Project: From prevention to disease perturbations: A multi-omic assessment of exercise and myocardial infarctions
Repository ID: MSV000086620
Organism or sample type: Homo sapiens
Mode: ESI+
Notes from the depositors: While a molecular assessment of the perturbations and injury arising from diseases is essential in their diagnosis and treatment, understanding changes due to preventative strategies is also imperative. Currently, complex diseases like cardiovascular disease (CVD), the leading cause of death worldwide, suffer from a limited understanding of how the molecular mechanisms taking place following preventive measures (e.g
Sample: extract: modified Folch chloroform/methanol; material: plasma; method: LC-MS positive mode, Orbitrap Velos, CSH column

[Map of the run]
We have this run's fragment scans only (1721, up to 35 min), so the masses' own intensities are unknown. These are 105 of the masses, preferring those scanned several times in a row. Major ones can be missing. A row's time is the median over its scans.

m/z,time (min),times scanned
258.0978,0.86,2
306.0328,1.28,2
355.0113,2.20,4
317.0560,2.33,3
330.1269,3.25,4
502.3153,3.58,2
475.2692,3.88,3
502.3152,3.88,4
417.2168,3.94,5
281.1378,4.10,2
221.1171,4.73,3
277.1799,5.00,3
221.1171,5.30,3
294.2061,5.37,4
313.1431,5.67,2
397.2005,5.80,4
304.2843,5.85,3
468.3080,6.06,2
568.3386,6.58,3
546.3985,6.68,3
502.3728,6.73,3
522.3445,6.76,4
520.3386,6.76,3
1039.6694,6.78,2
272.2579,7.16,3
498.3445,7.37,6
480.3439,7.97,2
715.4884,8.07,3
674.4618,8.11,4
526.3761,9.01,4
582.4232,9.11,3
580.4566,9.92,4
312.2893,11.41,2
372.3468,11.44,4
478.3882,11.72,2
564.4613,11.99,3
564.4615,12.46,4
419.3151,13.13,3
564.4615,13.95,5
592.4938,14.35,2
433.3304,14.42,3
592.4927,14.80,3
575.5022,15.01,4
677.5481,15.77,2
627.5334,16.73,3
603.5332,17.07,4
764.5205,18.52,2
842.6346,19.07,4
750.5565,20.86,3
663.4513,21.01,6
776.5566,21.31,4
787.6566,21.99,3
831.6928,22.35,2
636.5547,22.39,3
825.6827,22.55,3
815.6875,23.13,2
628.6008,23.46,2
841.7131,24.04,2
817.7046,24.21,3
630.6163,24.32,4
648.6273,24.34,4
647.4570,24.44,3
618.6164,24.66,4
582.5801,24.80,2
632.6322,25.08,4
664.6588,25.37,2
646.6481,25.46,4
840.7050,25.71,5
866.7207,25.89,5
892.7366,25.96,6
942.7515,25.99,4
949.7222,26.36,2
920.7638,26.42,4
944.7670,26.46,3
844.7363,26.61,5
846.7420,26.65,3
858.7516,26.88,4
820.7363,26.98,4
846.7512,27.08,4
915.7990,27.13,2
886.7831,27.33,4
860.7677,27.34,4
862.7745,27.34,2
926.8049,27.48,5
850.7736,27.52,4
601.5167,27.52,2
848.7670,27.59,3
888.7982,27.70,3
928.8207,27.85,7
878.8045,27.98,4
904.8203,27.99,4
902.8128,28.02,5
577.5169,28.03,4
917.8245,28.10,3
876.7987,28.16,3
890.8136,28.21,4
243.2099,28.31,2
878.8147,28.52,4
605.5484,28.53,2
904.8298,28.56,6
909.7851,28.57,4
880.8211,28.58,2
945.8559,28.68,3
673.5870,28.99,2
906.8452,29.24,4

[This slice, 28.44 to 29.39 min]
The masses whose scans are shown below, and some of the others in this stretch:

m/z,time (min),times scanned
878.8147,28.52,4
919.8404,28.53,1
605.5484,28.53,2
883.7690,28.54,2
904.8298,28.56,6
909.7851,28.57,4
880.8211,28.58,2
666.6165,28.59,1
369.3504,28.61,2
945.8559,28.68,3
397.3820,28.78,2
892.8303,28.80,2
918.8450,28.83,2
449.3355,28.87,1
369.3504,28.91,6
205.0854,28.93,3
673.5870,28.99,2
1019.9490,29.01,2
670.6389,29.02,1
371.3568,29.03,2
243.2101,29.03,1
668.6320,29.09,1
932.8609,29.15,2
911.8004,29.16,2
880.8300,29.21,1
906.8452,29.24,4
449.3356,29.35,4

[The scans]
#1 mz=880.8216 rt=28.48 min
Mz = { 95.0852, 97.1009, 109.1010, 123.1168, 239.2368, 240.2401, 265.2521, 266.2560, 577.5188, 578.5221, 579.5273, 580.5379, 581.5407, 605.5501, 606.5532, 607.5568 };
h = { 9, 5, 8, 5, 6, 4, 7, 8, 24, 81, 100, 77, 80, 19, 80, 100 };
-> The ion is C55H108NO6+. What was isolated is the M+2 isotope of that ion.

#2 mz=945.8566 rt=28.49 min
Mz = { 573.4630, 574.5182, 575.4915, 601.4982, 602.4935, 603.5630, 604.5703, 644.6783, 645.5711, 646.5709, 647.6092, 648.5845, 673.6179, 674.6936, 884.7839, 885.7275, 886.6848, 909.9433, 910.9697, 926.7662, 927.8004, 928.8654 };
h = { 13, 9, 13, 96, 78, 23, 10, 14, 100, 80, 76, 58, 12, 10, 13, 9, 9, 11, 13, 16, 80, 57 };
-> Ion formula probably C59H113N2O6+. This ion alone may not settle the call.

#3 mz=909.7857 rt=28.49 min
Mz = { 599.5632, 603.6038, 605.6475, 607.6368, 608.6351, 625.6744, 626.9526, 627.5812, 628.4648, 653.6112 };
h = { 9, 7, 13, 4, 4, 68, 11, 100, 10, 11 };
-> The ion is C57H106NaO6+. A better scan would help confirm this.

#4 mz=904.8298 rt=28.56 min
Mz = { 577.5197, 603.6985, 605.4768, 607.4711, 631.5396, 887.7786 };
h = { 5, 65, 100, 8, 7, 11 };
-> Ion formula probably C57H110NO6+. A better scan would help confirm this. Some main peaks are unassigned, so the spectrum may be mixed.

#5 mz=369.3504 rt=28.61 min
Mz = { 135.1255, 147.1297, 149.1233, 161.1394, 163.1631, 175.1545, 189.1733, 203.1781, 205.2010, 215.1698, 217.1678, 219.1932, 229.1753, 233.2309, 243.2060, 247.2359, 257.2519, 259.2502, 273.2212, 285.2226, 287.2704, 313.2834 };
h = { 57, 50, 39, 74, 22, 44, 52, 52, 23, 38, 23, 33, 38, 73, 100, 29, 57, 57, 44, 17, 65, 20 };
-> Ion formula probably C27H45+. A better scan would help confirm this. Some main peaks are unassigned, so the spectrum may be mixed.

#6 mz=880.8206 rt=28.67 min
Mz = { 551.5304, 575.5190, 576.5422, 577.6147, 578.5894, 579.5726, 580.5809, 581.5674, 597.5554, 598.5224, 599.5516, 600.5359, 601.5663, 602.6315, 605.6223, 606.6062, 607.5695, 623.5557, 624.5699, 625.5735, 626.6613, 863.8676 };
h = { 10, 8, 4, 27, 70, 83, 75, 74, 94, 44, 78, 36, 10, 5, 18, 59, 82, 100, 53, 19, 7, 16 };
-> Ion formula probably C55H108NO6+. What was isolated is the M+2 isotope of that ion.

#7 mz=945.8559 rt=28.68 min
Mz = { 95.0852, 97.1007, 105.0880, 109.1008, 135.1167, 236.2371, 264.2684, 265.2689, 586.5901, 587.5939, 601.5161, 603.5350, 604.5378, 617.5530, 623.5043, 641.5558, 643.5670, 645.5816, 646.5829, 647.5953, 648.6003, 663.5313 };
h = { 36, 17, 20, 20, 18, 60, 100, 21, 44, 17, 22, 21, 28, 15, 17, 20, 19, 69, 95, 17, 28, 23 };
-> Ion formula probably C59H113N2O6+. This ion alone may not settle the call. Estimated probability 0.73.
Peak formulas, by exact mass:
- 95.0852: C7H11+
- 97.1007: C7H13+
- 109.1008: C8H13+
- 135.1167: C10H15+
- 236.2371: C16H30N+
- 264.2684: C18H34N+
- 586.5901: C40H76NO+
- 603.5350: C39H71O4+
- 617.5530: C40H73O4+
- 643.5670: C42H75O4+
- 645.5816: C42H77O4+
- 663.5313: C39H71N2O6+

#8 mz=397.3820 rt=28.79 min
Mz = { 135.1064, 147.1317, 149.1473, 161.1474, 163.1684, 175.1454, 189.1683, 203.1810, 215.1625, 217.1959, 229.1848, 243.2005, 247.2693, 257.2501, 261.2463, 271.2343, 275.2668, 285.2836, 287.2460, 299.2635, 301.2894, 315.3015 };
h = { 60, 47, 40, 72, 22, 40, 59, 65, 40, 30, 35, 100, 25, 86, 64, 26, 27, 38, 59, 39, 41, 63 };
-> Ion formula probably C29H49+. A better scan would help confirm this. Some main peaks are unassigned, so the spectrum may be mixed.

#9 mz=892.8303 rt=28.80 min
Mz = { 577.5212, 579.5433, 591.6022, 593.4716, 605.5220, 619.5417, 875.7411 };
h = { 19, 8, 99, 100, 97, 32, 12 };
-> Ion formula probably C56H110NO6+. Some main peaks are unassigned, so the spectrum may be mixed.

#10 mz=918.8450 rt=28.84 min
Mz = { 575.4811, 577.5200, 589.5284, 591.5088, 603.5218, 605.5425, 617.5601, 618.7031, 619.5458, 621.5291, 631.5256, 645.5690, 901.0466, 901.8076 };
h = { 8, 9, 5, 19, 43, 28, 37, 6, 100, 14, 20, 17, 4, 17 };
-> The ion is C58H112NO6+.

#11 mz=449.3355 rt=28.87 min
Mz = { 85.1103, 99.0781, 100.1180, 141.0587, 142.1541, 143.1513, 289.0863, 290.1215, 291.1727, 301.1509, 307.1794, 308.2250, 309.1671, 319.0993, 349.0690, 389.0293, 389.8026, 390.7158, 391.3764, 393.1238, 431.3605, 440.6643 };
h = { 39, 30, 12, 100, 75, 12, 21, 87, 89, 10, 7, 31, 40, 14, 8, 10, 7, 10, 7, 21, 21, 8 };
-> Ion formula probably C26H45N2O4+. A better scan would help confirm this. Some main peaks are unassigned, so the spectrum may be mixed.

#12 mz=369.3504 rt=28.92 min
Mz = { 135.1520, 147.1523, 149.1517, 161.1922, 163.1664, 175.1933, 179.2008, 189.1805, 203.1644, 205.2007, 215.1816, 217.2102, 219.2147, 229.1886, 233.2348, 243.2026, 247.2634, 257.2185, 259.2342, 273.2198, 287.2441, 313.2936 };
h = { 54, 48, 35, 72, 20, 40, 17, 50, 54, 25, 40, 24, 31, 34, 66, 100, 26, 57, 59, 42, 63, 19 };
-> Ion formula probably C27H45+. A better scan would help confirm this. Some main peaks are unassigned, so the spectrum may be mixed.

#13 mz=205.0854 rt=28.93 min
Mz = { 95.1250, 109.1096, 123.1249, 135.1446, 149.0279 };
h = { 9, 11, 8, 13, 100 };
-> C12H13O3+; most likely C12H12O3 as [M+H]+. No structure assigned. Some main peaks are unassigned, so the spectrum may be mixed.

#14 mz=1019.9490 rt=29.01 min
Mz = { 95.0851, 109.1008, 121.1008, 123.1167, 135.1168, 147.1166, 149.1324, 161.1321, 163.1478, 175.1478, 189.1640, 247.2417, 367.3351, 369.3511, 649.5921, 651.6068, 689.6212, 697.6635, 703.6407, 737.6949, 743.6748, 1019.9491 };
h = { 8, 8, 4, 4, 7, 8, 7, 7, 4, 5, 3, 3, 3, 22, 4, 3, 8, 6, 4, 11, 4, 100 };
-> C72H123O2+; most likely C72H122O2 as [M+H]+. No structure assigned. A better scan would help confirm this. Estimated probability 0.71.
Candidates for C72H122O2 [M+H]+, with the chance of each:
- CC(C)CCCC(C)C1CCC2C3CC=C4CC(CCCCCCCCC=CCCCCCCCC(=O)OC5CCC6(C)C(=CCC7C6CCC6(C)C(C(C)CCCC(C)C)CCC76)C5)CCC4(C)C3CCC12C, p=25%
- not listed, p=75%
Peak formulas, by exact mass:
- 95.0851: C7H11+
- 109.1008: C8H13+
- 121.1008: C9H13+
- 123.1167: C9H15+
- 135.1168: C10H15+
- 147.1166: C11H15+
- 149.1324: C11H17+
- 161.1321: C12H17+
- 163.1478: C12H19+
- 175.1478: C13H19+
- 189.1640: C14H21+
- 247.2417: C18H31+
- 367.3351: C27H43+
- 369.3511: C27H45+
- 649.5921: C45H77O2+
- 651.6068: C45H79O2+
- 689.6212: C48H81O2+
- 697.6635: C51H85+
- 703.6407: C49H83O2+
- 737.6949: C54H89+
- 1019.9491: precursor

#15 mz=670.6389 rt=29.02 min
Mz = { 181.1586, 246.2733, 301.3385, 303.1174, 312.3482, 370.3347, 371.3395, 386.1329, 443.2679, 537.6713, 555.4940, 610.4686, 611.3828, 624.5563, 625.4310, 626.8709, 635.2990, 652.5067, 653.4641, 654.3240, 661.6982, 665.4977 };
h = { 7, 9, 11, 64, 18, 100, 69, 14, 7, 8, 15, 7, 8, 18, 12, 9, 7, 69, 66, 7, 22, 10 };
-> Ion formula probably C45H82NO2+. What was isolated is the M+2 isotope of that ion.

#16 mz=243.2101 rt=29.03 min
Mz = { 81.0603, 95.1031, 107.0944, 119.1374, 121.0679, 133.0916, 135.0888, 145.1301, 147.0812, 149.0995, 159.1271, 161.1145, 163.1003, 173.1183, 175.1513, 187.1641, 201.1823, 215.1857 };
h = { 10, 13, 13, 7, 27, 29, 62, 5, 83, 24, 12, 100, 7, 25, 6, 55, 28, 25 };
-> The ion is C18H27+. A better scan would help confirm this. Some main peaks are unassigned, so the spectrum may be mixed.

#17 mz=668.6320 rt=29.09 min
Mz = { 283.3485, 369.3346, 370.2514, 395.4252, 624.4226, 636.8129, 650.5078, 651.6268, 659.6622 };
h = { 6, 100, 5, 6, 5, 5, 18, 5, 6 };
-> Ion formula probably C45H82NO2+. Some main peaks are unassigned, so the spectrum may be mixed.

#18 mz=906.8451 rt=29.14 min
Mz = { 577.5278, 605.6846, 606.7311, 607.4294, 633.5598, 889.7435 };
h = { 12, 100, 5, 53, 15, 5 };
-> Ion formula probably C57H112NO6+. Estimated probability 0.83. Class: Glycerolipids.

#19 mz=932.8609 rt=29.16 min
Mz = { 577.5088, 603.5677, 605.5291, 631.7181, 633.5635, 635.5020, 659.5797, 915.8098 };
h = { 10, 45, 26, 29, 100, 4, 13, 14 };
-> The ion is C59H114NO6+.

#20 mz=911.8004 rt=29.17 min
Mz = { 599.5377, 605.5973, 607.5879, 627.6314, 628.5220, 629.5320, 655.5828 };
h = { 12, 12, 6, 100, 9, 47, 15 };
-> The ion is C57H108NaO6+. A better scan would help confirm this.

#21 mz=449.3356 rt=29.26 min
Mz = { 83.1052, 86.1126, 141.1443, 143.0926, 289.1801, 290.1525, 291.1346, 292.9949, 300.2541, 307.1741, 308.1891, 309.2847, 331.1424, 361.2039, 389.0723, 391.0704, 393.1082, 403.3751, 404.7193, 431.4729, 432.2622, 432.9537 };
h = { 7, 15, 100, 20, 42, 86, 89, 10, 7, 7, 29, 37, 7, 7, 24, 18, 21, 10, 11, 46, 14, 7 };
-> Ion formula probably C26H45N2O4+. A better scan would help confirm this. Some main peaks are unassigned, so the spectrum may be mixed.

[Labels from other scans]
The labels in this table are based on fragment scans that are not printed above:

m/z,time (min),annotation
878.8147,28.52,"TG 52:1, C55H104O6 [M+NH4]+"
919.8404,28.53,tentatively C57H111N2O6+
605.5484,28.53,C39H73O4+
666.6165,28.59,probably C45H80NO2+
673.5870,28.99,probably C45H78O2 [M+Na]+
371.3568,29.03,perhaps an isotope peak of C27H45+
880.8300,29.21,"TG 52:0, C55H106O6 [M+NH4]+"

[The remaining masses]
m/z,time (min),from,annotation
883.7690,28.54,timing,probably [M+Na]+ of the molecule that gives 878.8147 (TG 52:1)
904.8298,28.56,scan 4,tentatively C57H110NO6+ (the spectrum may be mixed)
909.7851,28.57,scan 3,probably C57H106NaO6+
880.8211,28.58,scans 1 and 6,perhaps an isotope peak of C55H108NO6+
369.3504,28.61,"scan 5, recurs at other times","tentatively C27H45+ (the spectrum may be mixed) (perhaps background, or a peak's tail)"
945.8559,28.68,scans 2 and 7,tentatively C59H113N2O6+
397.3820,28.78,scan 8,tentatively C29H49+ (the spectrum may be mixed)
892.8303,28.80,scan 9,tentatively C56H110NO6+ (the spectrum may be mixed)
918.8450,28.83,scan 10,probably C58H112NO6+
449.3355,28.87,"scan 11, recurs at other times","tentatively C26H45N2O4+ (the spectrum may be mixed) (perhaps background, or a peak's tail)"
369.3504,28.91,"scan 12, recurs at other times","tentatively C27H45+ (the spectrum may be mixed) (perhaps background, or a peak's tail)"
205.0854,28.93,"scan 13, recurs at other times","probably C12H12O3 [M+H]+ (the spectrum may be mixed) (perhaps background, or a peak's tail)"
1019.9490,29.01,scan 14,probably C72H122O2 [M+H]+
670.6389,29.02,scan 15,perhaps an isotope peak of C45H82NO2+
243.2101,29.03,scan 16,probably C18H27+ (the spectrum may be mixed)
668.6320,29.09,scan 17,tentatively C45H82NO2+ (the spectrum may be mixed)
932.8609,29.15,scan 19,probably C59H114NO6+
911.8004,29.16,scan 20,probably C57H108NaO6+
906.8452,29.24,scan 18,tentatively C57H112NO6+
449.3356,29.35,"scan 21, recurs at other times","tentatively C26H45N2O4+ (the spectrum may be mixed) (perhaps background, or a peak's tail)"

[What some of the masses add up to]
- At 28.52 min, 2 masses probably come from one molecule, TG 52:1 (C55H104O6): 878.8147 [M+NH4]+ and 883.7690 [M+Na]+.